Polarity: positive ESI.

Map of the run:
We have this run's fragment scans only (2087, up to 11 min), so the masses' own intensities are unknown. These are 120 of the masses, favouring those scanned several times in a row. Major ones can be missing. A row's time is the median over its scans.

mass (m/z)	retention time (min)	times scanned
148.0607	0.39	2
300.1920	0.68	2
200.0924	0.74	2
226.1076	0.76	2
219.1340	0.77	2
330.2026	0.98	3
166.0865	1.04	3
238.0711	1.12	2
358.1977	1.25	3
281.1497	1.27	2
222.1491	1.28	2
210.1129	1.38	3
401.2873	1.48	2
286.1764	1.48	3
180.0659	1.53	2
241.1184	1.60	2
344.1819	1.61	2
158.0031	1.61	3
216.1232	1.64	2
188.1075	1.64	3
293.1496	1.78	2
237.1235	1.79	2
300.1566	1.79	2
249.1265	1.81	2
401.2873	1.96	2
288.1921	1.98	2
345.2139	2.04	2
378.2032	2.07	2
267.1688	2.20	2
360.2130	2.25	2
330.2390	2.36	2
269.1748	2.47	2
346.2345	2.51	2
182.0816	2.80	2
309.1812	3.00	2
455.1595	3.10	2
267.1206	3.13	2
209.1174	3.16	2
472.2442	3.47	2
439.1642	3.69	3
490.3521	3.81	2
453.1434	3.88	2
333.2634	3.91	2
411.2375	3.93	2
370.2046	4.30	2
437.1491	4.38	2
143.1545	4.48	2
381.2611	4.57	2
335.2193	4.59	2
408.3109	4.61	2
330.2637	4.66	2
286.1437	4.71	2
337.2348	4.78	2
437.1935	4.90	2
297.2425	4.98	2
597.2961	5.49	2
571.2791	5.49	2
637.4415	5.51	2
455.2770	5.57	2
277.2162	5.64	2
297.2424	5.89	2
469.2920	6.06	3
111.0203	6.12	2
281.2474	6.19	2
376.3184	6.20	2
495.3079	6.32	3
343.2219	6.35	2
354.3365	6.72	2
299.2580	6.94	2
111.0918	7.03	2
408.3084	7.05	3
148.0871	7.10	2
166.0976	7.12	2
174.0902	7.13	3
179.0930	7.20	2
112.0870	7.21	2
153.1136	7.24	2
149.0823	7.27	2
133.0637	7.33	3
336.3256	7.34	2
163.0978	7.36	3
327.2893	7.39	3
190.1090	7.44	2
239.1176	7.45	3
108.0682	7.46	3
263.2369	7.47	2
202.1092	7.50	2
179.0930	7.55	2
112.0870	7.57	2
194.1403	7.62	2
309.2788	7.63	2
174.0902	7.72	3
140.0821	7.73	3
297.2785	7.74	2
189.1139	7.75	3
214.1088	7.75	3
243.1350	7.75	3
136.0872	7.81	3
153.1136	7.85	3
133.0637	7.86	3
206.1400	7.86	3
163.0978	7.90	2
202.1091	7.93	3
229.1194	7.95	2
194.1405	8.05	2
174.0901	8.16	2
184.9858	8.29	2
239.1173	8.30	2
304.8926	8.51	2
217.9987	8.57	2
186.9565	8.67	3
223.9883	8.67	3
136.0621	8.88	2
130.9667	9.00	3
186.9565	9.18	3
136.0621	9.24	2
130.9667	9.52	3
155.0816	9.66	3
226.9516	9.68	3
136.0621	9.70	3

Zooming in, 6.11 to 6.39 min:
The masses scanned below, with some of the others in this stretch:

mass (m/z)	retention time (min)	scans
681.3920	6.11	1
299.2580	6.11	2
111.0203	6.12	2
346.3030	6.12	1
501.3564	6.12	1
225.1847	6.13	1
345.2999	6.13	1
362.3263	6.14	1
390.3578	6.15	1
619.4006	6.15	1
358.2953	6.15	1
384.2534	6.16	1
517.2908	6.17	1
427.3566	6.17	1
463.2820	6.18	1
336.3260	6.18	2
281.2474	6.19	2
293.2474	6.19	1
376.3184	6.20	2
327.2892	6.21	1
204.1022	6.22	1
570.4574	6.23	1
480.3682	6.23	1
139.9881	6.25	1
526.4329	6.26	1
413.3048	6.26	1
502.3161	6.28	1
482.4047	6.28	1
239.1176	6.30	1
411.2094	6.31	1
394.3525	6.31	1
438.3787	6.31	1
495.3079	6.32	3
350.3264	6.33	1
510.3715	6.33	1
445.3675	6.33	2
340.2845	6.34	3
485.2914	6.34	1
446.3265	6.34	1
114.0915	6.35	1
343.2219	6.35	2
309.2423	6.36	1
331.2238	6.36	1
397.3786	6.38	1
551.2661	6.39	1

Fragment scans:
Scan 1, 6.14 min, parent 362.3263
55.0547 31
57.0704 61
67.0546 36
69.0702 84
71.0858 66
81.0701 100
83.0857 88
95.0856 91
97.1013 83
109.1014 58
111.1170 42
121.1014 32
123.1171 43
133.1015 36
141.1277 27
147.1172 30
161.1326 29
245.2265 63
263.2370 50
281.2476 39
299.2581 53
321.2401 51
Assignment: C20H44NO4+; most likely C20H40O4 as [M+NH4]+. No structure assigned. (p = 0.99).
Fragment ions:
  299.2581 C18H35O3+
  281.2476 C18H33O2+
  263.2370 C18H31O+
  245.2265 C18H29+
  161.1326 C12H17+
  147.1172 C11H15+
  141.1277 C9H17O+
  133.1015 C10H13+
  123.1171 C9H15+
  121.1014 C9H13+
  111.1170 C8H15+
  109.1014 C8H13+
  97.1013 C7H13+
  95.0856 C7H11+
  83.0857 C6H11+
  81.0701 C6H9+
  71.0858 C5H11+
  69.0702 C5H9+
  67.0546 C5H7+
  57.0704 C4H9+
  55.0547 C4H7+

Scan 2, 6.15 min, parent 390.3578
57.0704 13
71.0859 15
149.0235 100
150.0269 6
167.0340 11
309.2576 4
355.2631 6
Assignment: The ion is C22H48NO4+.

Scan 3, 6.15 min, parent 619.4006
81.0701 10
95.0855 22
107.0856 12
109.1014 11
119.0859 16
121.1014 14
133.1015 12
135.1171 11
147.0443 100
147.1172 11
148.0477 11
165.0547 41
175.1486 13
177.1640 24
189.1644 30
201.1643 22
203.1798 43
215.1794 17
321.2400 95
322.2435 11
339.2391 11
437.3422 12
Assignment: [M+H]+ of C39H54O6; a weak lead is 3-O-cis-Coumaroylmaslinic acid, CC1(C)CCC2(C(=O)O)CCC3(C)C(=CCC4C5(C)CC(O)C(OC(=O)C=Cc6ccc(O)cc6)C(C)(C)C5CCC43C)C2C1 or something close to it. (p = 0.52).
Chance of each structure for C39H54O6 [M+H]+:
  0.17 3-O-cis-Coumaroylmaslinic acid, CC1(C)CCC2(C(=O)O)CCC3(C)C(=CCC4C5(C)CC(O)C(OC(=O)C=Cc6ccc(O)cc6)C(C)(C)C5CCC43C)C2C1
  0.09 CC1CCC2(C(=O)O)CCC3(C)C(=CCC4C5(C)CC(O)C(OC(=O)C=Cc6ccc(O)cc6)C(C)(C)C5CCC43C)C2C1C
  0.74 not listed
Fragment ions:
  437.3422 C30H45O2+
  215.1794 C16H23+
  203.1798 C15H23+
  201.1643 C15H21+
  189.1644 C14H21+
  177.1640 C13H21+
  175.1486 C13H19+
  165.0547 C9H9O3+
  147.1172 C11H15+
  147.0443 C9H7O2+
  135.1171 C10H15+
  133.1015 C10H13+
  121.1014 C9H13+
  119.0859 C9H11+
  109.1014 C8H13+
  107.0856 C8H11+
  95.0855 C7H11+
  81.0701 C6H9+

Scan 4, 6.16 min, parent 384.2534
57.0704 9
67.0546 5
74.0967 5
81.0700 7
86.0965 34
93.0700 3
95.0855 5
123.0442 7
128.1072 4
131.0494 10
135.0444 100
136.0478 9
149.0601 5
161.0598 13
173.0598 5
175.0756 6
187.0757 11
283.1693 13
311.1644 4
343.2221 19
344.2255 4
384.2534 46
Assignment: [M+H]+ of guineensine (C24H33NO3); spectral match. CC(C)CNC(=O)C=CC=CCCCCCCC=Cc1ccc2c(c1)OCO2 Chain isomers are possible.
Fragment ions:
  384.2534 C24H34NO3+ (precursor)
  311.1644 C20H23O3+ (C4H11N lost)
  283.1693 C19H23O2+
  187.0757 C12H11O2+
  175.0756 C11H11O2+
  173.0598 C11H9O2+
  161.0598 C10H9O2+
  149.0601 C9H9O2+
  135.0444 C8H7O2+
  131.0494 C9H7O+
  128.1072 C7H14NO+
  123.0442 C7H7O2+
  95.0855 C7H11+
  86.0965 C5H12N+
  81.0700 C6H9+
  74.0967 C4H12N+
  67.0546 C5H7+
  57.0704 C4H9+

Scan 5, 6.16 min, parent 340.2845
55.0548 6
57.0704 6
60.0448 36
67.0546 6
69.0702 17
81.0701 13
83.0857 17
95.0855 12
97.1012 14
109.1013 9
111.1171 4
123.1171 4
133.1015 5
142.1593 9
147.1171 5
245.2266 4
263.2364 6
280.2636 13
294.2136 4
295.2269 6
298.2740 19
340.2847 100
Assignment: C20H38NO3+; most likely C20H37NO3 as [M+H]+. No structure assigned. (p = 0.80).
Fragment ions:
  340.2847 C20H38NO3+ (precursor)
  298.2740 C18H36NO2+ (C2H2O lost)
  295.2269 C18H31O3+ (C2H7N lost)
  280.2636 C18H34NO+ (C2H4O2 lost)
  263.2364 C18H31O+ (C2H7NO2 lost)
  245.2266 C18H29+
  147.1171 C11H15+
  142.1593 C9H20N+
  133.1015 C10H13+
  123.1171 C9H15+
  111.1171 C8H15+
  109.1013 C8H13+
  97.1012 C7H13+
  95.0855 C7H11+
  83.0857 C6H11+
  81.0701 C6H9+
  69.0702 C5H9+
  67.0546 C5H7+
  60.0448 C2H6NO+
  57.0704 C4H9+
  55.0548 C4H7+

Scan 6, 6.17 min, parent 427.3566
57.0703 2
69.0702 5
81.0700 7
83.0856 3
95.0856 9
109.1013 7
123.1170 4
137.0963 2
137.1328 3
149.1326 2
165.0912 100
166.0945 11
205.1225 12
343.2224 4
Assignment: The ion is C29H47O2+. (p = 1.00). Class: Prenol lipids.
Chance of each structure for C29H46O2 [M+H]+:
  0.46 CC(C)=CCCC(C)=CCCC(C)CCCC1(C)CCc2c(C)c(O)c(C)c(C)c2O1
  0.06 CC(C)=CCCC(C)=CCCC(C)=CCCC(C)CCc1c(C)c(O)c(C)c(C)c1O
  0.48 not listed
Fragment ions:
  205.1225 C13H17O2+
  165.0912 C10H13O2+
  123.1170 C9H15+
  109.1013 C8H13+
  95.0856 C7H11+
  81.0700 C6H9+
  69.0702 C5H9+

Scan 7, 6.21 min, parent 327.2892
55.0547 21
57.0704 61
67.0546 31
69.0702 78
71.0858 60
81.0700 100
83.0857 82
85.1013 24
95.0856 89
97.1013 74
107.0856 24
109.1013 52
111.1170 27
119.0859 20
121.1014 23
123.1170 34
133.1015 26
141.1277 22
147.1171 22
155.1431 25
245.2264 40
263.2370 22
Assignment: Elutes with scan 1, and the two masses fit one molecule, C20H40O4, as [M+NH4]+ there and [M+H-H2O]+ here. That would make the ion C20H39O3+.
Fragment ions:
  263.2370 C18H31O+
  245.2264 C18H29+
  155.1431 C10H19O+
  147.1171 C11H15+
  141.1277 C9H17O+
  133.1015 C10H13+
  123.1170 C9H15+
  121.1014 C9H13+
  119.0859 C9H11+
  111.1170 C8H15+
  109.1013 C8H13+
  107.0856 C8H11+
  97.1013 C7H13+
  95.0856 C7H11+
  85.1013 C6H13+
  83.0857 C6H11+
  81.0700 C6H9+
  71.0858 C5H11+
  69.0702 C5H9+
  67.0546 C5H7+
  57.0704 C4H9+
  55.0547 C4H7+

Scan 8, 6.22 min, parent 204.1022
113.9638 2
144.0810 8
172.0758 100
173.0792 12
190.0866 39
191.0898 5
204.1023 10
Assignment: The ion is C12H14NO2+. (p = 0.97).
Fragment ions:
  204.1023 C12H14NO2+ (precursor)
  190.0866 C11H12NO2+ (CH2 lost)
  172.0758 C11H10NO+ (CH4O lost)
  144.0810 C10H10N+ (C2H4O2 lost)

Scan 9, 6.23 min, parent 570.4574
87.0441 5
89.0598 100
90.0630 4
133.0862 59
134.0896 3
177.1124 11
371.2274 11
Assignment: C29H64NO9+; most likely C29H60O9 as [M+NH4]+. No structure assigned. (p = 0.96). Class: Organooxygen compounds.
Chance of each structure for C29H60O9 [M+NH4]+:
  0.26 CCCCCCCCCCCC(C)OCCOCCOCCOCCOCCOCCOCCOCCO
  0.14 CCCCCCCCCCCCCOCCOCCOCCOCCOCCOCCOCCOCCO
  0.04 CCCCCCCCCCC(CC)OCCOCCOCCOCCOCCOCCOCCOCCO (in silico)
  0.03 CCCCCCC(CCCCCC)OCCOCCOCCOCCOCCOCCOCCOCCO (in silico)
  0.53 not listed
Fragment ions:
  371.2274 C16H35O9+
  177.1124 C8H17O4+
  133.0862 C6H13O3+
  89.0598 C4H9O2+
  87.0441 C4H7O2+

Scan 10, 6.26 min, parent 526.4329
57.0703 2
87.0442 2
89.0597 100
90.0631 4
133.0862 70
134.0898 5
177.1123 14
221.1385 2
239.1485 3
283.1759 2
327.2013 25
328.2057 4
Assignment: C27H60NO8+; most likely C27H56O8 as [M+NH4]+. No structure assigned. (p = 0.98).
Chance of each structure for C27H56O8 [M+NH4]+:
  0.19 CCCCCCCCCCCCCOCCOCCOCCOCCOCCOCCOCCO
  0.10 CCCCCCCCCCCC(C)OCCOCCOCCOCCOCCOCCOCCO (in silico)
  0.71 not listed
Fragment ions:
  327.2013 C14H31O8+

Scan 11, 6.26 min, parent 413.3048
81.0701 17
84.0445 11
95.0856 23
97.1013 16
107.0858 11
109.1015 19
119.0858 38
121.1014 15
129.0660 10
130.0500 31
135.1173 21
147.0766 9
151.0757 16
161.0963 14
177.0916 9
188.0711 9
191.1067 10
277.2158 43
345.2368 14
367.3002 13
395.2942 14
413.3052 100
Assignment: Mass differences fit H2O to 395.2942, CH2O2 to 367.3002. Low-mass fragments fit 151.0757 C9H11O2+, 147.0766 C5H11N2O3+, 135.1173 C10H15+, 130.0500 C5H8NO3+, 129.0660 C5H9N2O2+, 121.1014 C9H13+, 119.0858 C9H11+, 109.1015 C8H13+, 107.0858 C8H11+, 97.1013 C7H13+, 95.0856 C7H11+, 84.0445 C4H6NO+, 81.0701 C6H9+. Possible markers: 84.0445 (glutamate or glutamine fragment).

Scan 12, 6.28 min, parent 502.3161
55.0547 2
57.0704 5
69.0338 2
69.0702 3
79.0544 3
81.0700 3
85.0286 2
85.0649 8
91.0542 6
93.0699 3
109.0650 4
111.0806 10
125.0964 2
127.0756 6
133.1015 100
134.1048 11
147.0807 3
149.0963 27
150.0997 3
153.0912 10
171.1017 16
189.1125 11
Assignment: Level 3: C29H40O6 | [M+NH4]+ | c1(CCC)ccc(C2OC(C(O)CO)C3OC(c4ccc(CCC)cc4)OC(CCC)C3O2)cc1 or isomer.
Fragment ions:
  189.1125 C9H17O4+
  171.1017 C9H15O3+
  153.0912 C9H13O2+
  149.0963 C10H13O+
  147.0807 C10H11O+
  133.1015 C10H13+
  109.0650 C7H9O+
  91.0542 C7H7+
  85.0649 C5H9O+
  79.0544 C6H7+

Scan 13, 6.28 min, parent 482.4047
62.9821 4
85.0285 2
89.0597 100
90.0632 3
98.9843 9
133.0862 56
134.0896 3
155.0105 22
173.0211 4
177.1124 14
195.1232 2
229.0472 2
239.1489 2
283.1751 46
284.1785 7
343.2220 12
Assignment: C25H56NO7+; most likely C25H52O7 as [M+NH4]+. No structure assigned. (p = 0.95). Class: Organooxygen compounds.
Chance of each structure for C25H52O7 [M+NH4]+:
  0.50 CCCCCCCCCCCCCOCCOCCOCCOCCOCCOCCO
  0.50 not listed
Fragment ions:
  283.1751 C12H27O7+

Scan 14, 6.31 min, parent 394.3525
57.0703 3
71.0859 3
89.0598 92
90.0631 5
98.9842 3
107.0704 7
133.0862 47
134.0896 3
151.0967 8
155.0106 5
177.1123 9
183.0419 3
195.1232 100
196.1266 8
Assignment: C21H48NO5+; most likely C21H44O5 as [M+NH4]+. No structure assigned. (p = 0.98). Class: Organooxygen compounds.
Chance of each structure for C21H44O5 [M+NH4]+:
  0.13 2-[2-[2-(2-tridecoxyethoxy)ethoxy]ethoxy]ethanol, CCCCCCCCCCCCCOCCOCCOCCOCCO
  0.06 2-[2-[2-(2-tridecan-7-yloxyethoxy)ethoxy]ethoxy]ethanol, CCCCCCC(CCCCCC)OCCOCCOCCOCCO
  0.04 CCCCCCCCCCCC(C)OCCOCCOCCOCCO (in silico)
  0.77 not listed
Fragment ions:
  195.1232 C8H19O5+
  151.0967 C6H15O4+
  107.0704 C4H11O3+

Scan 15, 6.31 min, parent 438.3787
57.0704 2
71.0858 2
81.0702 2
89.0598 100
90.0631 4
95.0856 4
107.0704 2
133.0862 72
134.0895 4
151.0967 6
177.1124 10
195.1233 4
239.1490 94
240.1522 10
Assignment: C23H52NO6+; most likely C23H48O6 as [M+NH4]+. No structure assigned. (p = 0.94).
Chance of each structure for C23H48O6 [M+NH4]+:
  0.22 2-[2-[2-[2-(2-tridecoxyethoxy)ethoxy]ethoxy]ethoxy]ethanol, CCCCCCCCCCCCCOCCOCCOCCOCCOCCO
  0.05 CCCCCCCCCCCC(C)OCCOCCOCCOCCOCCO (in silico)
  0.73 not listed
Fragment ions:
  239.1490 C10H23O6+
  195.1233 C8H19O5+
  151.0967 C6H15O4+

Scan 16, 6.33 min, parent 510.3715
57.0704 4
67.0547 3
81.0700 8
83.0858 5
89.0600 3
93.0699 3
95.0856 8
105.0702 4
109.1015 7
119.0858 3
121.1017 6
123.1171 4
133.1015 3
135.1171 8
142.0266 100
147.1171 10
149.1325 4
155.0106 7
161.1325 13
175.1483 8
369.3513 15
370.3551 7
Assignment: Level 3: C29H52NO4P | [M+H]+ | C(CCC(C)C1CCC2C3CC=C4CC(OP(=O)(O)OCCN)CCC4(C)C3CCC12C)C(C)C or isomer.
Fragment ions:
  369.3513 C27H45+
  175.1483 C13H19+
  161.1325 C12H17+
  149.1325 C11H17+
  147.1171 C11H15+
  142.0266 C2H9NO4P+
  135.1171 C10H15+
  133.1015 C10H13+
  123.1171 C9H15+
  121.1017 C9H13+
  119.0858 C9H11+
  109.1015 C8H13+
  105.0702 C8H9+
  95.0856 C7H11+
  93.0699 C7H9+
  83.0858 C6H11+
  81.0700 C6H9+
  67.0547 C5H7+

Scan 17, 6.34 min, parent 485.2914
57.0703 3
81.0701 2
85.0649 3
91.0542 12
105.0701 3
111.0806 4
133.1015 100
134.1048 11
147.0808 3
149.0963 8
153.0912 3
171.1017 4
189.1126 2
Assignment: Elutes with scan 12, and the two masses fit one molecule, C29H40O6, as [M+NH4]+ there and [M+H]+ here. Level 3: C29H40O6 | [M+H]+ | CCCc1ccc(C2OC(C(O)CO)C3OC(c4ccc(CCC)cc4)OC(CCC)C3O2)cc1 or isomer.
Fragment ions:
  153.0912 C9H13O2+
  149.0963 C10H13O+
  147.0808 C10H11O+
  133.1015 C10H13+
  111.0806 C7H11O+
  105.0701 C8H9+
  91.0542 C7H7+

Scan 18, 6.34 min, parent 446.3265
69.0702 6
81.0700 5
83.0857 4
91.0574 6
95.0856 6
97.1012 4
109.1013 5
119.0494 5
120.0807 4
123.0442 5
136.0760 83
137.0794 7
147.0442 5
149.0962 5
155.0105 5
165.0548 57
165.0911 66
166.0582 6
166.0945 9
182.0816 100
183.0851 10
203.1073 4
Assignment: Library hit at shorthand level: FA 18:1 amide of tyrosine | C27H43NO4 | [M+H]+.
Fragment ions:
  182.0816 C9H12NO3+
  165.0911 C10H13O2+
  165.0548 C9H9O3+
  149.0962 C10H13O+
  147.0442 C9H7O2+
  136.0760 C8H10NO+
  123.0442 C7H7O2+
  119.0494 C8H7O+
  109.1013 C8H13+
  97.1012 C7H13+
  95.0856 C7H11+
  83.0857 C6H11+
  81.0700 C6H9+
  69.0702 C5H9+

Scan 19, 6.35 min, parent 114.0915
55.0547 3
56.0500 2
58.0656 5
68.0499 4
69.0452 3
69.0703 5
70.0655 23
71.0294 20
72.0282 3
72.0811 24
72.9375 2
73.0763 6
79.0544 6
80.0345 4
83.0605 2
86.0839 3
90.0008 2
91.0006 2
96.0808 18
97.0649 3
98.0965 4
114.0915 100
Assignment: The ion is C6H12NO+. (p = 1.00).
Fragment ions:
  114.0915 C6H12NO+ (precursor)
  97.0649 C6H9O+ (NH3 lost)
  96.0808 C6H10N+ (H2O lost)
  79.0544 C6H7+ (H2O + NH3 lost)
  72.0811 C4H10N+ (C2H2O lost)
  70.0655 C4H8N+ (C2H4O lost)
  69.0703 C5H9+ (CH3NO lost)
  68.0499 C4H6N+ (C2H6O lost)
  58.0656 C3H8N+ (C3H4O lost)
  56.0500 C3H6N+ (C3H6O lost)
  55.0547 C4H7+ (C2H5NO lost)

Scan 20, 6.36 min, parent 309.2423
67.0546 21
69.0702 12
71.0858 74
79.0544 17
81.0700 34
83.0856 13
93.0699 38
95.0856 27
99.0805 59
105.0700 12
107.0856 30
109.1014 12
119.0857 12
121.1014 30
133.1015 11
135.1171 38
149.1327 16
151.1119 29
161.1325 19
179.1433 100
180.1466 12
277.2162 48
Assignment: Tentatively the lipid FA 18:3;O methyl ester (C19H32O3, [M+H]+). (p = 0.65).
Fragment ions:
  277.2162 C18H29O2+ (CH4O lost)
  179.1433 C12H19O+
  161.1325 C12H17+
  151.1119 C10H15O+
  149.1327 C11H17+
  135.1171 C10H15+
  133.1015 C10H13+
  121.1014 C9H13+
  119.0857 C9H11+
  109.1014 C8H13+
  107.0856 C8H11+
  105.0700 C8H9+
  99.0805 C6H11O+
  95.0856 C7H11+
  93.0699 C7H9+
  83.0856 C6H11+
  81.0700 C6H9+
  79.0544 C6H7+
  71.0858 C5H11+
  69.0702 C5H9+
  67.0546 C5H7+

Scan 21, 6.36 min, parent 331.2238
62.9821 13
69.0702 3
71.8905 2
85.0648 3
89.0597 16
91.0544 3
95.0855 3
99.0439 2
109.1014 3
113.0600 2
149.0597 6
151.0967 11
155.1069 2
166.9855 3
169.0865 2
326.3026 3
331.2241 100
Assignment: Appears at about the same time as scan 20, and together they fit one molecule, C19H32O3, as [M+H]+ there and [M+Na]+ here. Tentatively the lipid FA 18:3;O methyl ester (C19H32O3, [M+Na]+). This ion alone may not settle the call. (p = 0.60).
Fragment ions:
  331.2241 C19H32NaO3+ (precursor)
  169.0865 C9H13O3+
  155.1069 C9H15O2+
  149.0597 C9H9O2+
  113.0600 C6H9O2+
  109.1014 C8H13+
  99.0439 C5H7O2+
  95.0855 C7H11+
  91.0544 C7H7+
  85.0648 C5H9O+
  69.0702 C5H9+

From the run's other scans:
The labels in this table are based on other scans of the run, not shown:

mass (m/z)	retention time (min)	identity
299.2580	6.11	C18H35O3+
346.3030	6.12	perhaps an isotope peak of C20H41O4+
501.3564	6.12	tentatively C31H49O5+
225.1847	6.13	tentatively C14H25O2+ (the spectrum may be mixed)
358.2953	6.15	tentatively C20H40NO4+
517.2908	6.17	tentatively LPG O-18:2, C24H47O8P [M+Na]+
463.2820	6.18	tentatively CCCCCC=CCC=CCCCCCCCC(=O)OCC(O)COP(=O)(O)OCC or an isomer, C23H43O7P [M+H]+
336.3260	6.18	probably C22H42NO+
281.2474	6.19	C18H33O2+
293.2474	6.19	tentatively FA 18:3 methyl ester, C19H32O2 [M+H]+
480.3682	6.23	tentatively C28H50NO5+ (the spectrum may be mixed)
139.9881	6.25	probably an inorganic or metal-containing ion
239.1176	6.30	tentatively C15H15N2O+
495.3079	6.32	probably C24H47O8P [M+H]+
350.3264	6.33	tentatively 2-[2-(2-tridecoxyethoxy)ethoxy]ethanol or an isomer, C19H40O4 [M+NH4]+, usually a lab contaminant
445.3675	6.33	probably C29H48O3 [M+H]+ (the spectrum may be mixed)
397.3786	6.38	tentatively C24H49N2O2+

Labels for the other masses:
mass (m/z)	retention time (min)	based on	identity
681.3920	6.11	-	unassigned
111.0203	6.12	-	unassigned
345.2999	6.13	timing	probably [M+H]+ of the molecule that gives 362.3263 (C20H40O4)
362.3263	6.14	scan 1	probably C20H40O4 [M+NH4]+
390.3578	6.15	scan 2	probably C22H48NO4+
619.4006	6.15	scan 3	tentatively 3-O-cis-Coumaroylmaslinic acid or an isomer, C39H54O6 [M+H]+
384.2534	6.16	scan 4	putatively guineensine or an isomer, C24H33NO3 [M+H]+
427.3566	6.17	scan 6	C29H47O2+
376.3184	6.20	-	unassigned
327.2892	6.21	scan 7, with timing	probably [M+H-H2O]+ of the molecule that gives 362.3263 (C20H40O4)
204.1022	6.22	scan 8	C12H14NO2+
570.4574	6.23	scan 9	probably C29H60O9 [M+NH4]+
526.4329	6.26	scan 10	probably C27H56O8 [M+NH4]+
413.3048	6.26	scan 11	unassigned
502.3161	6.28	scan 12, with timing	probably [M+NH4]+ of the molecule that gives 485.2914 (C29H40O6)
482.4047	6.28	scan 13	probably C25H52O7 [M+NH4]+
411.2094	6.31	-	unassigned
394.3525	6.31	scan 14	probably C21H44O5 [M+NH4]+
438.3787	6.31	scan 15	probably C23H48O6 [M+NH4]+
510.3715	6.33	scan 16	tentatively CC(C)CCCC(C)C1CCC2C3CC=C4CC(OP(=O)(O)OCCN)CCC4(C)C3CCC12C or an isomer, C29H52NO4P [M+H]+
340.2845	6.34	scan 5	probably C20H37NO3 [M+H]+
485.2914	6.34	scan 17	tentatively CCCc1ccc(C2OC(C(O)CO)C3OC(c4ccc(CCC)cc4)OC(CCC)C3O2)cc1 or an isomer, C29H40O6 [M+H]+
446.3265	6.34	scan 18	putatively FA 18:1 amide of tyrosine, C27H43NO4 [M+H]+
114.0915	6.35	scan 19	C6H12NO+
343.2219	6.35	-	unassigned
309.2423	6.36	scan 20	tentatively FA 18:3;O methyl ester, C19H32O3 [M+H]+
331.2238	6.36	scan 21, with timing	probably [M+Na]+ of the molecule that gives 309.2423 (tentatively FA 18:3;O methyl ester)
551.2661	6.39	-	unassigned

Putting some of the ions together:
- At 6.14 min, 3 masses probably come from one molecule, C20H40O4: 362.3263 [M+NH4]+, 345.2999 [M+H]+ and 327.2892 [M+H-H2O]+.
- At 6.34 min, 2 masses probably come from one molecule, tentatively CCCc1ccc(C2OC(C(O)CO)C3OC(c4ccc(CCC)cc4)OC(CCC)C3O2)cc1 or an isomer (C29H40O6): 485.2914 [M+H]+ and 502.3161 [M+NH4]+.
- At 6.36 min, 2 masses probably come from one molecule, tentatively FA 18:3;O methyl ester (C19H32O3): 309.2423 [M+H]+ and 331.2238 [M+Na]+.